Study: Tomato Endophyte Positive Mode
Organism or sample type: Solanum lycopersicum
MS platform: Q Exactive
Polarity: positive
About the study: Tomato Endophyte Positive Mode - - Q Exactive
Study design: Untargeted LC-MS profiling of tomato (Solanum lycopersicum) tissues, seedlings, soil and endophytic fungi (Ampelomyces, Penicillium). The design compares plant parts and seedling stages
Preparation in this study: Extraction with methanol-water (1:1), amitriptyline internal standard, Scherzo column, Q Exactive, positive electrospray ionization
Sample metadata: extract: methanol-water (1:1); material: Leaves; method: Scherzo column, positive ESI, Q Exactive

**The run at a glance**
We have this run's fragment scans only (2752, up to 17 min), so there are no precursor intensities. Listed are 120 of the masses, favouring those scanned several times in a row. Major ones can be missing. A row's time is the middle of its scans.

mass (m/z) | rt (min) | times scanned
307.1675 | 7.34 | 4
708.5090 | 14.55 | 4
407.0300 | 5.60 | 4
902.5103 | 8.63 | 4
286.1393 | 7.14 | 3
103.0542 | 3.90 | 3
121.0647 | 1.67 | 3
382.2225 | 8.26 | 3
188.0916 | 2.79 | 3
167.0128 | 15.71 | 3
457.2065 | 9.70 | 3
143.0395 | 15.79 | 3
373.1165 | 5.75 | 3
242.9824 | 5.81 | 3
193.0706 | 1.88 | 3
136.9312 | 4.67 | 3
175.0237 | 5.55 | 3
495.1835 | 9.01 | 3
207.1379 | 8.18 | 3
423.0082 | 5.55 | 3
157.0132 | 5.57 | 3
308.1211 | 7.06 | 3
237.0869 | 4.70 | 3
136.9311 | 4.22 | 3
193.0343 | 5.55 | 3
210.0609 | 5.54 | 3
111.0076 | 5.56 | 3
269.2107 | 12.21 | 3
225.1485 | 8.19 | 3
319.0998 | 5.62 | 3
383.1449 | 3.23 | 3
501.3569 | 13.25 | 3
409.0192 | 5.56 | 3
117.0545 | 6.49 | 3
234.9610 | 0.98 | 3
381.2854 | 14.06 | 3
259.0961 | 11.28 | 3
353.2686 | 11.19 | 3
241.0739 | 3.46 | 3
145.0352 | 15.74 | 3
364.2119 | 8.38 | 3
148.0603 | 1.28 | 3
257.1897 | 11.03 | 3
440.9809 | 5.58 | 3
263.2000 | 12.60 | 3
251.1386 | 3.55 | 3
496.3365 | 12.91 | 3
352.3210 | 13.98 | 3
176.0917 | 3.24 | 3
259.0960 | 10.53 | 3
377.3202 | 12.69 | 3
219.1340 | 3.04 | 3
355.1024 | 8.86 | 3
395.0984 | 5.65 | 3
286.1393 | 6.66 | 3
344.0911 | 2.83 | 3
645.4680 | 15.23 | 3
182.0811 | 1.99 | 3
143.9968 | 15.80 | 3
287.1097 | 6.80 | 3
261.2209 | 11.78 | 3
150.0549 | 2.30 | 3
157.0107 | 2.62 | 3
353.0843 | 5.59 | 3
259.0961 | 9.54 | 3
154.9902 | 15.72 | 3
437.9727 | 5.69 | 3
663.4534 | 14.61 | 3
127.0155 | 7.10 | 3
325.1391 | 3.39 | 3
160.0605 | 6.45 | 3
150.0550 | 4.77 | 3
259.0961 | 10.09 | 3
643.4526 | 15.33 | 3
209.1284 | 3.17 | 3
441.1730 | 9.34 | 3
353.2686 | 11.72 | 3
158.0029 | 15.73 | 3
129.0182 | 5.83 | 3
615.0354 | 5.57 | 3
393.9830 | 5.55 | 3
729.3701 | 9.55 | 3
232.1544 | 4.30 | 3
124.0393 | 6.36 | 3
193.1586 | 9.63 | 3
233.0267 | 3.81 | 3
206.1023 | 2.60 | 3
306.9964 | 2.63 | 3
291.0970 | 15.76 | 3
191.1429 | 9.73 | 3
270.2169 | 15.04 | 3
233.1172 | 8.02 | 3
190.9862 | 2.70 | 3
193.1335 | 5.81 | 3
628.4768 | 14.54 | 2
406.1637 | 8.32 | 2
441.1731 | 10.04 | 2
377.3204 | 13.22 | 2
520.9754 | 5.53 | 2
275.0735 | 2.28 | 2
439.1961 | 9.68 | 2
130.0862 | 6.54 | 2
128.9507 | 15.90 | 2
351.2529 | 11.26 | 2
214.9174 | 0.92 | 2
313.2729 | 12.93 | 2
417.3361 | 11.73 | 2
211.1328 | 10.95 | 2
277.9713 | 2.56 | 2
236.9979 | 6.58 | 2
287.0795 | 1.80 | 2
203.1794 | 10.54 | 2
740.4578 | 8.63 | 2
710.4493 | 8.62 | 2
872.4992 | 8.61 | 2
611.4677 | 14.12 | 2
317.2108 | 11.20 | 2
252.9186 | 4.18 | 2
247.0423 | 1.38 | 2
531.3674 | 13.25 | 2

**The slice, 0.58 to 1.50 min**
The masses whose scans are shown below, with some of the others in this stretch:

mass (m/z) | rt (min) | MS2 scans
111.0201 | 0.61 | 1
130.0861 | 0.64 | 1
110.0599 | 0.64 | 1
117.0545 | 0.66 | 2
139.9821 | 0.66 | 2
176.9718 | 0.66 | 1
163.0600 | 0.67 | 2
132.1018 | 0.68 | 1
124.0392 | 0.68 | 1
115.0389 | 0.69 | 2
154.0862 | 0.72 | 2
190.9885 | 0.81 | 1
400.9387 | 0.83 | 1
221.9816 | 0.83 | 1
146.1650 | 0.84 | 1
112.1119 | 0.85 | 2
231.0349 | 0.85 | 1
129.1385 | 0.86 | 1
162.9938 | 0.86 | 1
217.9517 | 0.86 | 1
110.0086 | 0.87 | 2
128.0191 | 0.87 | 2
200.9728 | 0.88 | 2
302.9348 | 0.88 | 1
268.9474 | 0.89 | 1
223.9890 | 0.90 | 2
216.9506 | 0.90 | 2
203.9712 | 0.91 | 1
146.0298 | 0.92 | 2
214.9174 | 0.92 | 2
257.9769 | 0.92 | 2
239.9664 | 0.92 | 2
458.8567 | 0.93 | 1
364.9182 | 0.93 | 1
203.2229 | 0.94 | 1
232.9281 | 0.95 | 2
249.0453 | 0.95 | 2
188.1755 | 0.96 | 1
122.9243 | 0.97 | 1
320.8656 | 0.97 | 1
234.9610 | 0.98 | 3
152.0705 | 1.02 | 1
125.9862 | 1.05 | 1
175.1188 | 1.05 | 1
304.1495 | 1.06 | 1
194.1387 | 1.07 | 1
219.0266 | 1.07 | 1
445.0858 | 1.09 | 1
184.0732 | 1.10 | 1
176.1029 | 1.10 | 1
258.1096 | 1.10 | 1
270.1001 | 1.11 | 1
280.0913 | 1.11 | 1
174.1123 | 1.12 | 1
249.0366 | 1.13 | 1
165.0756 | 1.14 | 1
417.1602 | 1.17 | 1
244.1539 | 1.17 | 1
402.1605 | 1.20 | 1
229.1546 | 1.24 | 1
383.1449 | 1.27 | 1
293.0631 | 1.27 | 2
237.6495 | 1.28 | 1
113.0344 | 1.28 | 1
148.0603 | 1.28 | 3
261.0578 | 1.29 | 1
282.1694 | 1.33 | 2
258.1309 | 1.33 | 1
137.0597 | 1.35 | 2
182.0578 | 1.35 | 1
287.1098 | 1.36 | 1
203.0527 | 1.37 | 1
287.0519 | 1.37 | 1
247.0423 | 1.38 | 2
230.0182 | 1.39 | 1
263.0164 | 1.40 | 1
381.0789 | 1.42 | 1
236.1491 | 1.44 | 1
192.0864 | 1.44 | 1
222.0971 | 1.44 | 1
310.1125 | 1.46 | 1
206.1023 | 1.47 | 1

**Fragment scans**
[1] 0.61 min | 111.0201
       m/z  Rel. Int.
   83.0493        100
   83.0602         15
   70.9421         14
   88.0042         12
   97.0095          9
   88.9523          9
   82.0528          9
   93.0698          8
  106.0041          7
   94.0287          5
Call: Unassigned.

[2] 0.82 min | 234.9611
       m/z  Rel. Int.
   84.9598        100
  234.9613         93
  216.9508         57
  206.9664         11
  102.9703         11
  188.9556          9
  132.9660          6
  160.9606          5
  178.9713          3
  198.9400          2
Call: Reads as inorganic or metal-containing ion. Estimated probability 0.80.

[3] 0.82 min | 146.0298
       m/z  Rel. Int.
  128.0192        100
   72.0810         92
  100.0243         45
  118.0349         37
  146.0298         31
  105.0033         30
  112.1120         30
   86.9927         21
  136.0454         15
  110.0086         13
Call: Reads as magnesium adduct ion (MgC3H8NO4+). Estimated probability 0.55.

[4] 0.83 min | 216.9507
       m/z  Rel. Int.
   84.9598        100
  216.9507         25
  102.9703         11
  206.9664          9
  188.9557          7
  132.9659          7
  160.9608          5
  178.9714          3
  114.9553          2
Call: Reads as inorganic or metal-containing ion. Estimated probability 0.80.

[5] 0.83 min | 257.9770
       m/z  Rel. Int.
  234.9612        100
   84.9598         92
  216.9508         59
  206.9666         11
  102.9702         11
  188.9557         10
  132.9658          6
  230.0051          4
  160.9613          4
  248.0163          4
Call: Reads as inorganic or metal-containing ion. Estimated probability 0.80.

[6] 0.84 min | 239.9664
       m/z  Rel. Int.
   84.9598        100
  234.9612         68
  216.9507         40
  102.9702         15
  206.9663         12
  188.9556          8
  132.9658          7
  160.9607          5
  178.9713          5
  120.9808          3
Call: Reads as inorganic or metal-containing ion. Estimated probability 0.80.

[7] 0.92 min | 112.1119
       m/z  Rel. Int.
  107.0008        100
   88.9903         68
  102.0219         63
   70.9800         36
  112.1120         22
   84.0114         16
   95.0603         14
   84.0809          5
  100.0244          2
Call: Ion formula C7H14N+; adduct and structure open. This scan alone may not settle the call. Much of the strong signal is not assigned to this ion.

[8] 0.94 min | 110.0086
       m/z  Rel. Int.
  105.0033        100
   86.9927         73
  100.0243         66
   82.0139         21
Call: Reads as magnesium adduct ion (MgC3H4NO2+). Estimated probability 0.96.

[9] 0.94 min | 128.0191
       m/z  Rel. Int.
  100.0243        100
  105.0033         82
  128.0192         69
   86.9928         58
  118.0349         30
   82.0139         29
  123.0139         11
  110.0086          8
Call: Reads as magnesium adduct ion (MgC3H6NO3+). Estimated probability 0.73.

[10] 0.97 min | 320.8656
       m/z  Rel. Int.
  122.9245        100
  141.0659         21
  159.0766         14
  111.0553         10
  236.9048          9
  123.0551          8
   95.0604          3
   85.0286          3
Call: Small ions: 111.0553 C5H7N2O+.

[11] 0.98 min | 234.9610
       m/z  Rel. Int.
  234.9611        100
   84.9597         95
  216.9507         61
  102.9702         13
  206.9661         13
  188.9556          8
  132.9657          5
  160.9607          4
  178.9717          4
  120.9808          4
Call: Reads as inorganic or metal-containing ion. Estimated probability 0.80.

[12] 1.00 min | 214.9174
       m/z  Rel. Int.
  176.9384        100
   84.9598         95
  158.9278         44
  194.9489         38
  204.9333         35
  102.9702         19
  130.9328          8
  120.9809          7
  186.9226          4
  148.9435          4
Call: Reads as inorganic or metal-containing ion. Estimated probability 0.80.

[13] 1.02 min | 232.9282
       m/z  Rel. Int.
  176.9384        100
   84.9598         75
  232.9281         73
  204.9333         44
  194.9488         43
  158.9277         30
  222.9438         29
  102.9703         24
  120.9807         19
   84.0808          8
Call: Reads as inorganic or metal-containing ion. Estimated probability 0.80.

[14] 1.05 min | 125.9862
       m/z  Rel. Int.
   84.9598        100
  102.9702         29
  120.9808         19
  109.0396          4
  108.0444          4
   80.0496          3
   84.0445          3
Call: Reads as calcium adduct ion (CaC3H4NO2+). Estimated probability 0.65.

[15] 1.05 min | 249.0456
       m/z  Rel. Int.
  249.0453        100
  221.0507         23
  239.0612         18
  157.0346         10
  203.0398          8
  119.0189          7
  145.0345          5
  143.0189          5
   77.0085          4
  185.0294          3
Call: Neutral losses: CO to 221.0507, CH2O2 to 203.0398, CH2O2 + H2O to 185.0294.

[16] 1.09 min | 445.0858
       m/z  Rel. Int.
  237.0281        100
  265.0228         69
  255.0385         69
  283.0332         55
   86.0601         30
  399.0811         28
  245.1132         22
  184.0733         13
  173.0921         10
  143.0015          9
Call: Neutral losses: CH2O2 to 399.0811, C6H10O5 to 283.0332, C6H12O6 to 265.0228. Small ions: 173.0921 C7H13N2O3+, 86.0601 C4H8NO+. Ranked ion formulas (unconfirmed): C19H22N2NaO5S2+ 0.20.

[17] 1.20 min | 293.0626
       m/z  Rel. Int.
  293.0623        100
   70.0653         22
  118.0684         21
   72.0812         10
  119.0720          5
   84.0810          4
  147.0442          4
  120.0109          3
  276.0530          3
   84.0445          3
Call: Small ions: 84.0810 C5H10N+, 84.0445 C4H6NO+, 72.0812 C4H10N+, 70.0653 C4H8N+. Commonly read as 84.0810 (lysine or pipecolate immonium), 70.0653 (proline immonium), though other structures fit. Ranked ion formulas (unconfirmed): C10H17N2O4S2+ 0.21.

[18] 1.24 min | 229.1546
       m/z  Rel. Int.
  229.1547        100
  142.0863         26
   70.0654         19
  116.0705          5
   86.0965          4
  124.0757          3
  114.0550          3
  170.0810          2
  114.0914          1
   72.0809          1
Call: Tentatively Tmap, CC(C(=O)N1CCCC1C(=O)[O-])[N+](C)(C)C (C11H21N2O3, [M]+). Estimated probability 0.68. Likely class: Carboxylic acids and derivatives.
Peak formulas, by exact mass:
  229.1547 C11H21N2O3+ (precursor)
  170.0810 C8H12NO3+ (loss of C3H9N)
  142.0863 C7H12NO2+ (loss of C4H9NO)
  124.0757 C7H10NO+
  116.0705 C5H10NO2+
  114.0550 C5H8NO2+
  86.0965 C5H12N+
  70.0654 C4H8N+
Ranked candidates for C11H20N2O3 [M]+:
  Tmap, CC(C(=O)N1CCCC1C(=O)[O-])[N+](C)(C)C, p=68%
  other, p=32%

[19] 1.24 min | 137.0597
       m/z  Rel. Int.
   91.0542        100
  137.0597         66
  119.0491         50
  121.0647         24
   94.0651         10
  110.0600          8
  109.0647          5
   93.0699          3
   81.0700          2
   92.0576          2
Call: Tentatively Phenylacetic acid, O=C(O)Cc1ccccc1 (C8H8O2, [M+H]+). Estimated probability 0.67.
Peak formulas, by exact mass:
  137.0597 C8H9O2+ (precursor)
  119.0491 C8H7O+ (loss of H2O)
  109.0647 C7H9O+ (loss of CO)
  91.0542 C7H7+ (loss of CH2O2)
Ranked candidates for C8H8O2 [M+H]+:
  Phenylacetic acid, O=C(O)Cc1ccccc1, p=67%
  2'-Hydroxyacetophenone, CC(=O)c1ccccc1O, p=5%
  3,4-Dihydroxystyrene, C=Cc1ccc(O)c(O)c1, p=4%
  other, p=24%

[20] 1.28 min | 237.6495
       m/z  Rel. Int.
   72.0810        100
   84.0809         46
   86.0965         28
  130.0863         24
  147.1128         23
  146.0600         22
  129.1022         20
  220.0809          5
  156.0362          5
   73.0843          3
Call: No confident match or formula.

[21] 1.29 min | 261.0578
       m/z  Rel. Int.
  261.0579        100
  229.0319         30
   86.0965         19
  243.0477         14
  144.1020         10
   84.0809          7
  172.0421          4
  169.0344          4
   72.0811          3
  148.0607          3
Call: Neutral losses: H2O to 243.0477, CH4O to 229.0319.

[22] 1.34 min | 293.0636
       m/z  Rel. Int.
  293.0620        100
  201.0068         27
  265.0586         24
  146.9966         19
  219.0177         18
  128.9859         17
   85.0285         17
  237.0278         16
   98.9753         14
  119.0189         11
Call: Small ions: 85.0285 C4H5O2+.

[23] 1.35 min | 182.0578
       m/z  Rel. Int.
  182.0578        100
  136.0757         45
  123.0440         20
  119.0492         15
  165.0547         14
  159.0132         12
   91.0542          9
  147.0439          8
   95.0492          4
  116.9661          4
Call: Ion formula probably C10H9NNaO+. This ion alone may not settle the call.

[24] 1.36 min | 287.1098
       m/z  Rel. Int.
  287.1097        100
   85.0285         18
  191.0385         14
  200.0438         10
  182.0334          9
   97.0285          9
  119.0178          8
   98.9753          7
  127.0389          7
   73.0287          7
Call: Small ions: 97.0285 C5H5O2+, 85.0285 C4H5O2+, 73.0287 C3H5O2+.

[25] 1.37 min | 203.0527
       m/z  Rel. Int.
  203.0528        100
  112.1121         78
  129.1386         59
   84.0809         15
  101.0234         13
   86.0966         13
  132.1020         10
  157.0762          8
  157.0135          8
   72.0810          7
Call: Small ions: 157.0762 C10H9N2+, 157.0135 C6H5O5+.

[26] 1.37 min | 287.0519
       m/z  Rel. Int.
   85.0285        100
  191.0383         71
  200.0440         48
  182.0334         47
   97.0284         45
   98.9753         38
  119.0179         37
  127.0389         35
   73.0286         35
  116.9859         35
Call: Small ions: 127.0389 C6H7O3+, 97.0284 C5H5O2+, 85.0285 C4H5O2+, 73.0286 C3H5O2+.

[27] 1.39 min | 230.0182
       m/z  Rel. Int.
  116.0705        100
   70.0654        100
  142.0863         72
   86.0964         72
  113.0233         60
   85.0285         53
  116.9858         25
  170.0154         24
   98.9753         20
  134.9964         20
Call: Unknown.

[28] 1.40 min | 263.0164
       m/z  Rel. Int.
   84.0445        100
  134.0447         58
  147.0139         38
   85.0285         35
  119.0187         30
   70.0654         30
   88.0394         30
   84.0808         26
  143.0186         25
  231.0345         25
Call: Small ions: 88.0394 C3H6NO2+, 85.0285 C4H5O2+, 84.0445 C4H6NO+. Commonly read as 84.0445 (glutamate or glutamine fragment), though other structures fit.

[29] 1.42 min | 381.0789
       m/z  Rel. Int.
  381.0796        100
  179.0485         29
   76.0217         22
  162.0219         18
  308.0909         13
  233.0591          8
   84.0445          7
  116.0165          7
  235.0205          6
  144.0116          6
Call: Neutral losses: C6H10O4 to 235.0205. Small ions: 84.0445 C4H6NO+. Commonly read as 84.0445 (glutamate or glutamine fragment), though other structures fit.

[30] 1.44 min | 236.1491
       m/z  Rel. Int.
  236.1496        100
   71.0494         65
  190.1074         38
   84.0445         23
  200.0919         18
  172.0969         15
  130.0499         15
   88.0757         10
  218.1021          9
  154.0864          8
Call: Ion formula probably C10H22NO5+. Estimated probability 0.76.
Peak formulas, by exact mass:
  236.1496 C10H22NO5+ (precursor)
  190.1074 C8H16NO4+ (loss of C2H6O)
  172.0969 C8H14NO3+
  154.0864 C8H12NO2+
  88.0757 C4H10NO+
  84.0445 C4H6NO+
  71.0494 C4H7O+

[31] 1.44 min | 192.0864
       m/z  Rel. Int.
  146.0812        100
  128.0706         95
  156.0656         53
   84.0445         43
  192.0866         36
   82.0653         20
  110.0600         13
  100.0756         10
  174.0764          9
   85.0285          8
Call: Tentatively 2-(2-hydroxyethylamino)pentanedioic acid, O=C(O)CCC(NCCO)C(=O)O (C7H13NO5, [M+H]+). Estimated probability 0.68. Likely class: Carboxylic acids and derivatives.
Peak formulas, by exact mass:
  192.0866 C7H14NO5+ (precursor)
  174.0764 C7H12NO4+ (loss of H2O)
  156.0656 C7H10NO3+ (loss of 2 H2O)
  146.0812 C6H12NO3+ (loss of CH2O2)
  128.0706 C6H10NO2+ (loss of CH2O2 + H2O)
  110.0600 C6H8NO+
  100.0756 C5H10NO+ (loss of C2H4O4)
  85.0285 C4H5O2+
  84.0445 C4H6NO+
  82.0653 C5H8N+
Ranked candidates for C7H13NO5 [M+H]+:
  2-(2-hydroxyethylamino)pentanedioic acid, O=C(O)CCC(NCCO)C(=O)O, p=68%
  CC(C(O)O)N1CC(O)C1C(=O)O (in silico), p=3%
  other, p=29%

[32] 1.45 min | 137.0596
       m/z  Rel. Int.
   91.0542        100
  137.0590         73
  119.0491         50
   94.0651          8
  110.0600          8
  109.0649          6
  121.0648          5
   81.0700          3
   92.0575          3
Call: Tentatively Phenylacetic acid, O=C(O)Cc1ccccc1 (C8H8O2, [M+H]+). Estimated probability 0.68.
Peak formulas, by exact mass:
  137.0590 C8H9O2+ (precursor)
  119.0491 C8H7O+ (loss of H2O)
  109.0649 C7H9O+ (loss of CO)
  91.0542 C7H7+ (loss of CH2O2)
Ranked candidates for C8H8O2 [M+H]+:
  Phenylacetic acid, O=C(O)Cc1ccccc1, p=68%
  2'-Hydroxyacetophenone, CC(=O)c1ccccc1O, p=5%
  3,4-Dihydroxystyrene, C=Cc1ccc(O)c(O)c1, p=4%
  other, p=23%

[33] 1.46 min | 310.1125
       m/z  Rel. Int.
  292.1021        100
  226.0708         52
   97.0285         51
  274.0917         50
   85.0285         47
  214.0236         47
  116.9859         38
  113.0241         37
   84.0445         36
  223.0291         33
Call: Likely formula C11H19NO9 ([M+H]+, ion C11H20NO9+). Estimated probability 0.78.
Peak formulas, by exact mass:
  292.1021 C11H18NO8+ (loss of H2O)
  274.0917 C11H16NO7+ (loss of 2 H2O)
  226.0708 C10H12NO5+
  113.0241 C5H5O3+
  97.0285 C5H5O2+
  85.0285 C4H5O2+
  84.0445 C4H6NO+

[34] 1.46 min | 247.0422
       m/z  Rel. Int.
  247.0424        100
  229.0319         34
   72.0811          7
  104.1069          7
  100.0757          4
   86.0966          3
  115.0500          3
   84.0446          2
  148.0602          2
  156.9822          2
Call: Likely formula C7H12O8 ([M+Na]+, ion C7H12NaO8+). This scan alone may not settle the call. Estimated probability 0.92.
Peak formulas, by exact mass:
  247.0424 C7H12NaO8+ (precursor)
  229.0319 C7H10NaO7+ (loss of H2O)
Ranked candidates for C7H12O8 [M+Na]+:
  2,3,4,5,6-pentahydroxy-7-oxoheptanoic acid, O=CC(O)C(O)C(O)C(O)C(O)C(=O)O, p=5%
  2,3-dihydroxy-3-(3,4,5-trihydroxyoxolan-2-yl)propanoic acid, O=C(O)C(O)C(O)C1OC(O)C(O)C1O, p=5%
  O=C(O)OCC1OC(O)C(O)C(O)C1O, p=5%
  other, p=85%

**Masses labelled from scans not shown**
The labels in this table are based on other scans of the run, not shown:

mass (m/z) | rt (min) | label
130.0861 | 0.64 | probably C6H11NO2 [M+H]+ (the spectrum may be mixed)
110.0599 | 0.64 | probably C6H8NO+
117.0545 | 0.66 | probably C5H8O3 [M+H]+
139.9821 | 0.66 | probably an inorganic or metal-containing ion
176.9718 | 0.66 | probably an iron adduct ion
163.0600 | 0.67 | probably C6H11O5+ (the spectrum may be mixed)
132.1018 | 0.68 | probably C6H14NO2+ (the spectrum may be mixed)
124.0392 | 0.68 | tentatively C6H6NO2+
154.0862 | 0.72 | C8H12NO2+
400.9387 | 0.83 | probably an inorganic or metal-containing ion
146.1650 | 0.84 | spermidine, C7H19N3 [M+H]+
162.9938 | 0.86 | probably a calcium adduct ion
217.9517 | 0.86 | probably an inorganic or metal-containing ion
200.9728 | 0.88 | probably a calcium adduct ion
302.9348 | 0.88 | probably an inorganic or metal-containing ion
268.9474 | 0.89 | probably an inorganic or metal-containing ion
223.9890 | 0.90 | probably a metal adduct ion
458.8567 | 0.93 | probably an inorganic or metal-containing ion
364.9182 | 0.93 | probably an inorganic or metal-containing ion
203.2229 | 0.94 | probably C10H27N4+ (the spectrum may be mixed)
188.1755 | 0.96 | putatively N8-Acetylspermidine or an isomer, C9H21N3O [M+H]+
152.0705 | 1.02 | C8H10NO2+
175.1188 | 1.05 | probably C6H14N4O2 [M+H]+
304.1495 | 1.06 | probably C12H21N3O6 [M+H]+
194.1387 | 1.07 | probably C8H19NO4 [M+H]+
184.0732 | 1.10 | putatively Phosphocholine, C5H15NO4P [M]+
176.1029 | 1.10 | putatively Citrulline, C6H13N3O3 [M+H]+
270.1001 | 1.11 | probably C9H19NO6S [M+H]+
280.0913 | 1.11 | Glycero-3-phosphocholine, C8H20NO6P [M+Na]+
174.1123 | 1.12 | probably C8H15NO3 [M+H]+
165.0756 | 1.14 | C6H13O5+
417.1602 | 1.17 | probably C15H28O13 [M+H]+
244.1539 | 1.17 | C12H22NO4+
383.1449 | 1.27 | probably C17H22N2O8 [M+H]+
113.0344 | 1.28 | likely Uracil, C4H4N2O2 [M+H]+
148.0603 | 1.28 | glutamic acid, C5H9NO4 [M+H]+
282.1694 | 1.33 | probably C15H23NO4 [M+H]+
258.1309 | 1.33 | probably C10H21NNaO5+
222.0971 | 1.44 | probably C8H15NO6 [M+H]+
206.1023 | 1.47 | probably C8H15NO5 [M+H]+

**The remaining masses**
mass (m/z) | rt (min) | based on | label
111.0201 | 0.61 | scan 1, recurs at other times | unknown (perhaps background, or a peak's tail)
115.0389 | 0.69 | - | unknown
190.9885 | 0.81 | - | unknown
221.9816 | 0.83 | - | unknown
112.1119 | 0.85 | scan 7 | probably C7H14N+ (the spectrum may be mixed)
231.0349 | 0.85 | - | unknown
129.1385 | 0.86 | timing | probably [M+H-NH3]+ of the molecule that gives 146.1650 (spermidine)
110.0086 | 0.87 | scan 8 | probably a magnesium adduct ion
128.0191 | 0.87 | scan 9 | probably a magnesium adduct ion
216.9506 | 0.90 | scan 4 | probably an inorganic or metal-containing ion
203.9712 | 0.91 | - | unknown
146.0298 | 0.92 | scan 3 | probably a magnesium adduct ion
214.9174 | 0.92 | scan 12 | probably an inorganic or metal-containing ion
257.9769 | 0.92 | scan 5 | probably an inorganic or metal-containing ion
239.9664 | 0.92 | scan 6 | probably an inorganic or metal-containing ion
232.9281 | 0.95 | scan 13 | probably an inorganic or metal-containing ion
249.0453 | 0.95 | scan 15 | unknown
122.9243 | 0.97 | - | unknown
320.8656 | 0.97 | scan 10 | unknown
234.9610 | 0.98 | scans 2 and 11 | probably an inorganic or metal-containing ion
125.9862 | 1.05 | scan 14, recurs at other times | probably a calcium adduct ion (perhaps background, or a peak's tail)
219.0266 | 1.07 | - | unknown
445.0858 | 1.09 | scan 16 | unknown
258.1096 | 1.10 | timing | probably [M+H]+ of the molecule that gives 280.0913 (Glycero-3-phosphocholine)
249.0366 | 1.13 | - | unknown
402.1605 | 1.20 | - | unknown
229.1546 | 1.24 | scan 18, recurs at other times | tentatively Tmap, C11H21N2O3 [M]+ (perhaps background, or a peak's tail)
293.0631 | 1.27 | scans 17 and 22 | unknown
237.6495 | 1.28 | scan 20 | unknown
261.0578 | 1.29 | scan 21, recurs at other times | unknown (perhaps background, or a peak's tail)
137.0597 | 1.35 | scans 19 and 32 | tentatively Phenylacetic acid, C8H8O2 [M+H]+
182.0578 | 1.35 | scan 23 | tentatively C10H9NNaO+
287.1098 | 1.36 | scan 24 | unknown
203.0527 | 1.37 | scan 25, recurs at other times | unknown (perhaps background, or a peak's tail)
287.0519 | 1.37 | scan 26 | unknown
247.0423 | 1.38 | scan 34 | probably C7H12O8 [M+Na]+
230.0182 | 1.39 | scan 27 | unknown
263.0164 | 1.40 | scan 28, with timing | probably [M+K]+ of the molecule that gives 247.0423 (C7H12O8)
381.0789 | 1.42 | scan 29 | unknown
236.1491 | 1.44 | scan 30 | tentatively C10H22NO5+
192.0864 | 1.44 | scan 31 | tentatively 2-(2-hydroxyethylamino)pentanedioic acid, C7H13NO5 [M+H]+
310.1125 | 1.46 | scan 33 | probably C11H19NO9 [M+H]+

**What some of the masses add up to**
- At 0.84 min, 2 masses probably come from one molecule, spermidine (C7H19N3): 146.1650 [M+H]+ and 129.1385 [M+H-NH3]+.
- At 1.11 min, 2 masses probably come from one molecule, Glycero-3-phosphocholine (C8H20NO6P): 280.0913 [M+Na]+ and 258.1096 [M+H]+.
- At 1.38 min, 2 masses probably come from one molecule, C7H12O8: 247.0423 [M+Na]+ and 263.0164 [M+K]+.